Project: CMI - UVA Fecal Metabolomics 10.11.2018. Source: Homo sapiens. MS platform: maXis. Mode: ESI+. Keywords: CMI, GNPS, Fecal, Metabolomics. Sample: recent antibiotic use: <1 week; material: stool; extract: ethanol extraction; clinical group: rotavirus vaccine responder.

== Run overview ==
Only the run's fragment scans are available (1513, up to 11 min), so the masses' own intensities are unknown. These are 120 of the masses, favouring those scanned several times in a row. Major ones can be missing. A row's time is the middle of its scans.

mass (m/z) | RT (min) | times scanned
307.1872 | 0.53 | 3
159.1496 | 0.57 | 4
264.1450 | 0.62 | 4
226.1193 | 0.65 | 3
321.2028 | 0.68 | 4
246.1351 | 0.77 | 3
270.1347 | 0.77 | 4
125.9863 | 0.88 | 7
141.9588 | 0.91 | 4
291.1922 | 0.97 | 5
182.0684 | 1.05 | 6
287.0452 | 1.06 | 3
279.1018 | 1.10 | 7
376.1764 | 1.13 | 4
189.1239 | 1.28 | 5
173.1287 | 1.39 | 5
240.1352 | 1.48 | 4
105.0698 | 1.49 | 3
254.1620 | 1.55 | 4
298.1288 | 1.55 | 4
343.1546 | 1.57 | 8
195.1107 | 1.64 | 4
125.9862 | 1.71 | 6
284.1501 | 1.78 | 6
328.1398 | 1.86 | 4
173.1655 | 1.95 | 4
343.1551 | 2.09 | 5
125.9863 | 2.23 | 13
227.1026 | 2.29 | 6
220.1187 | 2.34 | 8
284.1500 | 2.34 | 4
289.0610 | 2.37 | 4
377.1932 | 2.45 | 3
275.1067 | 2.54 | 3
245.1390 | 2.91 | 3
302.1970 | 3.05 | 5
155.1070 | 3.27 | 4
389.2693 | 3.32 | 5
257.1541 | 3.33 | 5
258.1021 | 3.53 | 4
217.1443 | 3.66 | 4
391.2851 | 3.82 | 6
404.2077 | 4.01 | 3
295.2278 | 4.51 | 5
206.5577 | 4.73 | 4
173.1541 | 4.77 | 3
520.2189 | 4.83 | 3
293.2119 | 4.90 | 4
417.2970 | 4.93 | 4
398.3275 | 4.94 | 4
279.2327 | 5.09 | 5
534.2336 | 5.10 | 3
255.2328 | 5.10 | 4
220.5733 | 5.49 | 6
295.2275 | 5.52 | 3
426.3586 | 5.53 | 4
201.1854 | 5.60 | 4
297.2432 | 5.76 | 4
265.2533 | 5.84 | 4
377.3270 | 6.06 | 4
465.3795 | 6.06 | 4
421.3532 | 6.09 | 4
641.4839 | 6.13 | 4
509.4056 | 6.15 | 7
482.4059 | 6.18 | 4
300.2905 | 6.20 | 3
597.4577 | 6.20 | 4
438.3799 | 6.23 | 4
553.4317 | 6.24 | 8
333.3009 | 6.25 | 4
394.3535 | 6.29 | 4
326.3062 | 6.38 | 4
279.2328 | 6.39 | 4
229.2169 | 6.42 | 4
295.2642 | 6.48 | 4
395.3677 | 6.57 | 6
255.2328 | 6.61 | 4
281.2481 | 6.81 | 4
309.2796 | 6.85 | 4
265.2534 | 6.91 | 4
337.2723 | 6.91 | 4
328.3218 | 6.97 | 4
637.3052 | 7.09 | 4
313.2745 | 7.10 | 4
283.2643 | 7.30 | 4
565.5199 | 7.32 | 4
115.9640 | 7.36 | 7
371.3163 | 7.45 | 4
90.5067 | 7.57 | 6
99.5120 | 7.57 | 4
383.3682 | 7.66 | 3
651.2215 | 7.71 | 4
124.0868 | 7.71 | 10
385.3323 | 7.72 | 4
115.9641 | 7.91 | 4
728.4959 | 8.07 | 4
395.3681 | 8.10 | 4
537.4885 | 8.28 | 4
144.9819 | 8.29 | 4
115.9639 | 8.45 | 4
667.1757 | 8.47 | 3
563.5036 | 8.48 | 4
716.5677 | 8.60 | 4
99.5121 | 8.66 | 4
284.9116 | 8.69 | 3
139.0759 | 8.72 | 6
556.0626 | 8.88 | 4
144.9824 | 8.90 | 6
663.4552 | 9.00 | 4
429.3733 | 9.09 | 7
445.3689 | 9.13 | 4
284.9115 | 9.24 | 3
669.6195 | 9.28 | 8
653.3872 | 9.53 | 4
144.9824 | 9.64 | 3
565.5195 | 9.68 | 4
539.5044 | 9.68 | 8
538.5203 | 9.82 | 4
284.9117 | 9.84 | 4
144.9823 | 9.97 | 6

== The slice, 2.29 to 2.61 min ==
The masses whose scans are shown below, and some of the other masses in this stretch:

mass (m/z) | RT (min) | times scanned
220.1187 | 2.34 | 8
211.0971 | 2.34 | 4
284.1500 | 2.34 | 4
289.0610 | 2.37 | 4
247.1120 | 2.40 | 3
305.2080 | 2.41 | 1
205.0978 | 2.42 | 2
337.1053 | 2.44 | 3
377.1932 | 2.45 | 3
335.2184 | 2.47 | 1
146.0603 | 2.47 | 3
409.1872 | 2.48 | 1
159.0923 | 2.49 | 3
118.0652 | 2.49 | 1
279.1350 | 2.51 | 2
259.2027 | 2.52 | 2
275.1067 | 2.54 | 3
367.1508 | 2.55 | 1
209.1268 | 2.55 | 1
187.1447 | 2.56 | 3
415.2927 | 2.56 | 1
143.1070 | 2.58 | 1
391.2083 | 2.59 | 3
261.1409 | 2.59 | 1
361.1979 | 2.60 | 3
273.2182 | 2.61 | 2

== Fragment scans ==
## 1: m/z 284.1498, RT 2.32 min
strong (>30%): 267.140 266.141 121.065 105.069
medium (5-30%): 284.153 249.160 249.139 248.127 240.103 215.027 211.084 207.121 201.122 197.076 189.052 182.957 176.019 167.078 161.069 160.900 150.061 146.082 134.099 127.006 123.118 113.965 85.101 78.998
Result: Ion C14H22NO5+, likely [M+H]+ of C14H21NO5; structure open.

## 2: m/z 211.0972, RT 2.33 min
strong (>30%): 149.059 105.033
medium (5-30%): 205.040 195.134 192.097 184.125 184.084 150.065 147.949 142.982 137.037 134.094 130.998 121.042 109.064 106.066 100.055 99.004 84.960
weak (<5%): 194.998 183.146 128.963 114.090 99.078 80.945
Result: Composition C11H15O4+; not identified further. A better scan would help confirm this.

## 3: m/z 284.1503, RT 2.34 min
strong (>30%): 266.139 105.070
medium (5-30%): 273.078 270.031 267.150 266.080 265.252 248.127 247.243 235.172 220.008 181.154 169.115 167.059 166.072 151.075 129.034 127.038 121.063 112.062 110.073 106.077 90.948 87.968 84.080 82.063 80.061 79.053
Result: Tentative composition C14H22NO5+.
Ranked candidates for C14H21NO5 [M+H]+: 3,4,5,6-tetrahydroxy-2-(2-phenylethylamino)hexanal, O=CC(NCCc1ccccc1)C(O)C(O)C(O)CO, p=0.14; not listed, p=0.86
Fragment ions: m/z 266.139 C14H20NO4+ (loss of H2O); m/z 166.072 C5H12NO5+; m/z 151.075 C9H11O2+; m/z 129.034 C9H5O+; m/z 105.070 C8H9+; m/z 84.080 C5H10N+; m/z 79.053 C6H7+

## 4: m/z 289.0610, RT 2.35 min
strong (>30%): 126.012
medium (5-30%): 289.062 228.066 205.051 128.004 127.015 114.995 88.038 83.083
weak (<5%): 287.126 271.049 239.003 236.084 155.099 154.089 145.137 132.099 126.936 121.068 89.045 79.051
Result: Ranked ion formulas (unconfirmed): C9H13N4O5S+, score 0.60. If right, neutral C9H12N4O5S, [M+H]+. Under C9H13N4O5S+: fragment formulas: 271.049 C9H11N4O4S+, 126.012 C4H4N3S+, 114.995 C3H3N2OS+.

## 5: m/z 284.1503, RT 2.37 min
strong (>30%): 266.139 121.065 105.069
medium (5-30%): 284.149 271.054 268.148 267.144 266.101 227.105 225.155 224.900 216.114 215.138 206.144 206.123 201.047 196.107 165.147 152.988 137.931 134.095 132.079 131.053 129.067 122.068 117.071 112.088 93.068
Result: Tentative composition C14H22NO5+.
Ranked candidates for C14H21NO5 [M+H]+: 3,4,5,6-tetrahydroxy-2-(2-phenylethylamino)hexanal, O=CC(NCCc1ccccc1)C(O)C(O)C(O)CO, p=0.14; not listed, p=0.86
Fragment ions: m/z 284.149 C14H22NO5+ (precursor); m/z 266.139 C14H20NO4+ (loss of H2O); m/z 121.065 C8H9O+; m/z 117.071 C9H9+

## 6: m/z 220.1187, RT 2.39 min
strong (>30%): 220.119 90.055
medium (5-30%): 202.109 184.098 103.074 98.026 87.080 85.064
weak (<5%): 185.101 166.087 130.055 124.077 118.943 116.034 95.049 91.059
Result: [M+H]+ of C9H17NO5, probably pantothenic acid, CC(C)(CO)C(O)C(=O)NCCC(=O)O. Class: Organooxygen compounds. A better scan would help confirm this.
Ranked candidates for C9H17NO5 [M+H]+: pantothenic acid, CC(C)(CO)C(O)C(=O)NCCC(=O)O, p=0.86; not listed, p=0.14
Fragment ions: m/z 220.119 C9H18NO5+ (precursor); m/z 166.087 C9H12NO2+ (loss of 3 H2O); m/z 116.034 C4H6NO3+; m/z 95.049 C6H7O+; m/z 90.055 C3H8NO2+; m/z 85.064 C5H9O+

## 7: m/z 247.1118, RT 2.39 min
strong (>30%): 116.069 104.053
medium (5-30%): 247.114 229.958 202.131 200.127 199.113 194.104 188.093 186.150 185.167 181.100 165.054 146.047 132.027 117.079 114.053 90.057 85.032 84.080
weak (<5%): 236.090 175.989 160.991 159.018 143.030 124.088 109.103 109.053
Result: Tentative composition C10H19N2O3S+. A better scan would help confirm this.

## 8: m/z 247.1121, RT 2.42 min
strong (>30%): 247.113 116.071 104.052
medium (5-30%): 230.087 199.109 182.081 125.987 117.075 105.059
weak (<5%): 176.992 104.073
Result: Likely Methionylproline, CSCCC(N)C(=O)N1CCCC1C(=O)O or a close isomer (C10H18N2O3S, [M+H]+). Class: Carboxylic acids and derivatives.
Fragment ions: m/z 247.113 C10H19N2O3S+ (precursor); m/z 199.109 C9H15N2O3+ (loss of CH4S); m/z 182.081 C9H12NO3+; m/z 116.071 C5H10NO2+; m/z 104.052 C4H10NS+

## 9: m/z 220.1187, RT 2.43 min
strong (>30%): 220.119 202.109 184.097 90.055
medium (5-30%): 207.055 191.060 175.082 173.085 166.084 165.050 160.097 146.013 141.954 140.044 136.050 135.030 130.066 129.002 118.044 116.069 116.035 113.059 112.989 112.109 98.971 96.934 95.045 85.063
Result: Composition C9H18NO5+; not identified further.

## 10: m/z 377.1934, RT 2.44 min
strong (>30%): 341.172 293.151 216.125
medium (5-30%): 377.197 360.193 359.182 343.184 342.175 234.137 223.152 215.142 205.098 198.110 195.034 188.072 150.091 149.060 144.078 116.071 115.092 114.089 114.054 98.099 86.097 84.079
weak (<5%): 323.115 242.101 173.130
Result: Ion C16H29N2O8+, likely [M+H]+ of C16H28N2O8; structure open. A better scan would help confirm this.
Fragment ions: m/z 359.182 C16H27N2O7+ (loss of H2O); m/z 341.172 C16H25N2O6+ (loss of 2 H2O); m/z 293.151 C15H21N2O4+; m/z 205.098 C11H13N2O2+; m/z 150.091 C9H12NO+; m/z 149.060 C9H9O2+; m/z 116.071 C5H10NO2+; m/z 86.097 C5H12N+

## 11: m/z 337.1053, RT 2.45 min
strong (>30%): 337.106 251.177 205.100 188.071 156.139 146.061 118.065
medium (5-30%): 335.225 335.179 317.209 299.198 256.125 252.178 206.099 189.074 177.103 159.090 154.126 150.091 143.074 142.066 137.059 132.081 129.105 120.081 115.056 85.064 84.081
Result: Small ions: 132.081 C9H10N+, 120.081 C8H10N+, 118.065 C8H8N+, 84.081 C5H10N+.

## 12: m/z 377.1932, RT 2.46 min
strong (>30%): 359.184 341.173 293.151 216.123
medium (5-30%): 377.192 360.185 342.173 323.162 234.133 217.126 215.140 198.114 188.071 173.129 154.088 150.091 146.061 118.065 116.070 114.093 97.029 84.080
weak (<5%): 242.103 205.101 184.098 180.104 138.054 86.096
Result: Ion C16H29N2O8+, likely [M+H]+ of C16H28N2O8; structure open. Class: Carboxylic acids and derivatives.
Ranked candidates for C16H28N2O8 [M+H]+: CC(C)C(NCC(=O)C(O)C(O)C(O)CO)C(=O)N1CCCC1C(=O)O (in silico), p=0.09; CC(C)C(NCC1(O)OC(CO)C(O)C1O)C(=O)N1CCCC1C(=O)O (in silico), p=0.05; not listed, p=0.86
Fragment ions: m/z 377.192 C16H29N2O8+ (precursor); m/z 341.173 C16H25N2O6+ (loss of 2 H2O); m/z 323.162 C16H23N2O5+ (loss of 3 H2O); m/z 293.151 C15H21N2O4+; m/z 242.103 C11H16NO5+; m/z 234.133 C10H20NO5+; m/z 216.123 C10H18NO4+; m/z 215.140 C10H19N2O3+; m/z 188.071 C11H10NO2+; m/z 173.129 C8H17N2O2+; m/z 150.091 C9H12NO+; m/z 146.061 C9H8NO+; m/z 118.065 C8H8N+; m/z 116.070 C5H10NO2+; m/z 97.029 C5H5O2+; m/z 86.096 C5H12N+

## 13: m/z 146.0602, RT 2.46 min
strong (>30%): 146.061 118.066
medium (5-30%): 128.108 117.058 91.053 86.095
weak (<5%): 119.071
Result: Composition C9H8NO+; not identified further. A better scan would help confirm this.
Fragment ions: m/z 146.061 C9H8NO+ (precursor); m/z 118.066 C8H8N+ (loss of CO)

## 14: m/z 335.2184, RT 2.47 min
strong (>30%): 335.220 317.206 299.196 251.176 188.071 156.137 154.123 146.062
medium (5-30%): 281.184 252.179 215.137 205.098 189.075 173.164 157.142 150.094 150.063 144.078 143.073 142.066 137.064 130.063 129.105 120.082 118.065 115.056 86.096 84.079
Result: Tentative composition C15H31N2O6+.

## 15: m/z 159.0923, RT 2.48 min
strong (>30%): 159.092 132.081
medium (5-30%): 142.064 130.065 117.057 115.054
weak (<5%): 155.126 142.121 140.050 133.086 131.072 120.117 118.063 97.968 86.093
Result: Ion C10H11N2+, likely [M+H]+ of C10H10N2; structure open. A better scan would help confirm this.
Fragment ions: m/z 159.092 C10H11N2+ (precursor); m/z 132.081 C9H10N+ (loss of HCN); m/z 130.065 C9H8N+ (loss of CH3N); m/z 117.057 C8H7N+•; m/z 115.054 C9H7+ (loss of CH4N2)

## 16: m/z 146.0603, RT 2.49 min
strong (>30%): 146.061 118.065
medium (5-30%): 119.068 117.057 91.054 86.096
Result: Composition C9H8NO+; not identified further. A better scan would help confirm this.
Fragment ions: m/z 146.061 C9H8NO+ (precursor); m/z 118.065 C8H8N+ (loss of CO); m/z 91.054 C7H7+ (loss of C2HNO)

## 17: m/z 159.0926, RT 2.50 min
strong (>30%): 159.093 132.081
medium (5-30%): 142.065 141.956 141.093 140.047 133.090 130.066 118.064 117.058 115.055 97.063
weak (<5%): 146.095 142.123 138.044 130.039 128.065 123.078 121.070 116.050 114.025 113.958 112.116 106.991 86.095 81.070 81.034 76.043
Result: Precursor loses NH3 to 142.065, HCN to 132.081. Small ions: 142.065 C10H8N+, 132.081 C9H10N+, 116.050 C8H6N+, 115.055 C9H7+, 81.070 C6H9+.

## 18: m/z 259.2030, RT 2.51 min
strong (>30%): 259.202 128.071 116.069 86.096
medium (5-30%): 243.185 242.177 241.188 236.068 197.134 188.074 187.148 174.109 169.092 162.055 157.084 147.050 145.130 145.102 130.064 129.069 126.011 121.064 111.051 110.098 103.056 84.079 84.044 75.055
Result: Composition C13H27N2O3+; not identified further. A better scan would help confirm this.

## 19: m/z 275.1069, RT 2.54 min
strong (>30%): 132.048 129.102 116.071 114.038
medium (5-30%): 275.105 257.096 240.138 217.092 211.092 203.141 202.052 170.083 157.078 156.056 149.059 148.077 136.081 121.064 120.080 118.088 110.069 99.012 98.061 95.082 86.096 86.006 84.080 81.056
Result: Ion C11H19N2O4S+, likely [M+H]+ of C11H18N2O4S; structure open. Class: Carboxylic acids and derivatives. A better scan would help confirm this.
Fragment ions: m/z 275.105 C11H19N2O4S+ (precursor); m/z 257.096 C11H17N2O3S+ (loss of H2O); m/z 149.059 C9H9O2+; m/z 132.048 C5H10NOS+; m/z 129.102 C6H13N2O+; m/z 121.064 C8H9O+; m/z 120.080 C8H10N+; m/z 116.071 C5H10NO2+; m/z 114.038 C5H8NS+; m/z 86.096 C5H12N+; m/z 86.006 C3H4NS+; m/z 84.080 C5H10N+

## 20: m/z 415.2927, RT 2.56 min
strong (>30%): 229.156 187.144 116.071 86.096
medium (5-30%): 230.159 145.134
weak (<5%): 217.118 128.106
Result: Ranked ion formulas (unconfirmed): C20H39N4O5+, score 0.11. Small ions: 145.134 C7H17N2O+, 116.071 C5H10NO2+, 86.096 C5H12N+.

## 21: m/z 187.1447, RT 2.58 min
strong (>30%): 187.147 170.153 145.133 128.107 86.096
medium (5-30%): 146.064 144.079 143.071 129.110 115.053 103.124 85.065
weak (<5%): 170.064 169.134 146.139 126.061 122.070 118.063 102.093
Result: Tentatively N-(5-acetamidopentyl)acetamide, CC(=O)NCCCCCNC(C)=O or a related isomer (C9H18N2O2, [M+H]+). A better scan would help confirm this.
Ranked candidates for C9H18N2O2 [M+H]+: N-(5-acetamidopentyl)acetamide, CC(=O)NCCCCCNC(C)=O, p=0.39; not listed, p=0.61
Fragment ions: m/z 169.134 C9H17N2O+ (loss of H2O); m/z 145.133 C7H17N2O+ (loss of C2H2O); m/z 128.107 C7H14NO+ (loss of C2H5NO); m/z 103.124 C5H15N2+ (loss of C4H4O2); m/z 86.096 C5H12N+; m/z 85.065 C5H9O+

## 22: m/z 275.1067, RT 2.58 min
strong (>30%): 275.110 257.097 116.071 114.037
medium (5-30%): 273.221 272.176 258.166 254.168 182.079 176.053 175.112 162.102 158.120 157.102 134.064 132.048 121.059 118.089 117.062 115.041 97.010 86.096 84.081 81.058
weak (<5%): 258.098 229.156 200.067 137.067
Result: Ion C11H19N2O4S+, likely [M+H]+ of C11H18N2O4S; structure open. Class: Carboxylic acids and derivatives.
Fragment ions: m/z 176.053 C10H10NS+; m/z 134.064 C5H12NOS+; m/z 132.048 C5H10NOS+; m/z 116.071 C5H10NO2+; m/z 114.037 C5H8NS+; m/z 97.010 C5H5S+; m/z 86.096 C5H12N+; m/z 84.081 C5H10N+

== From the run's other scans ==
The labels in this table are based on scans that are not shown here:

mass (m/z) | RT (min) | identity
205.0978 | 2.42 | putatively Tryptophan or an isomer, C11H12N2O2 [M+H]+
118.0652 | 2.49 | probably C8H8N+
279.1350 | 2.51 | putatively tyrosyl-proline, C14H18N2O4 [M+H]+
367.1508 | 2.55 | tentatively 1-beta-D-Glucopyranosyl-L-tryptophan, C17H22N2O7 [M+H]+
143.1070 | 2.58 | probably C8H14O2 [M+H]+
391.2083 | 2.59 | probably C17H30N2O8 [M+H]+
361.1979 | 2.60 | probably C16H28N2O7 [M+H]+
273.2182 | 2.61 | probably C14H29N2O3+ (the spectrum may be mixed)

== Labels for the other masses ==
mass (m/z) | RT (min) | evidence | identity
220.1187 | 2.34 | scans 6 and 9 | likely pantothenic acid, C9H17NO5 [M+H]+
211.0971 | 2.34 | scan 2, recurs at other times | probably C11H15O4+ (perhaps background, or a peak's tail)
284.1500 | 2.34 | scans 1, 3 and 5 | probably C14H21NO5 [M+H]+
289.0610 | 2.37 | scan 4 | not assigned
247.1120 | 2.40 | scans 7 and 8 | likely Methionylproline or an isomer, C10H18N2O3S [M+H]+
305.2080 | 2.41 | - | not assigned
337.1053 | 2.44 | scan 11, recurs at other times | not assigned (perhaps background, or a peak's tail)
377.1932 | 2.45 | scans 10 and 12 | probably C16H28N2O8 [M+H]+
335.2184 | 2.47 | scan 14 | tentatively C15H31N2O6+
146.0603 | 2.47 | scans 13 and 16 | probably C9H8NO+
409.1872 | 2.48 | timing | probably [2M+H]+ of the molecule that gives 205.0978 (putatively Tryptophan or an isomer)
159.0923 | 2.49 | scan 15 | probably C10H10N2 [M+H]+
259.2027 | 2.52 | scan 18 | probably C13H27N2O3+
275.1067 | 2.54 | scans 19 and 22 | probably C11H18N2O4S [M+H]+
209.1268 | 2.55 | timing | probably [M+Na]+ of the molecule that gives 187.1447 (tentatively N-(5-acetamidopentyl)acetamide or an isomer)
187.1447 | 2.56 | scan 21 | tentatively N-(5-acetamidopentyl)acetamide or an isomer, C9H18N2O2 [M+H]+
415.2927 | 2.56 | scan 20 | not assigned
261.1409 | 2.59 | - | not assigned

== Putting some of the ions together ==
- At 2.42 min, 2 masses probably come from one molecule, putatively Tryptophan or an isomer (C11H12N2O2): 205.0978 [M+H]+ and 409.1872 [2M+H]+.
- At 2.56 min, 2 masses probably come from one molecule, tentatively N-(5-acetamidopentyl)acetamide or an isomer (C9H18N2O2): 187.1447 [M+H]+ and 209.1268 [M+Na]+.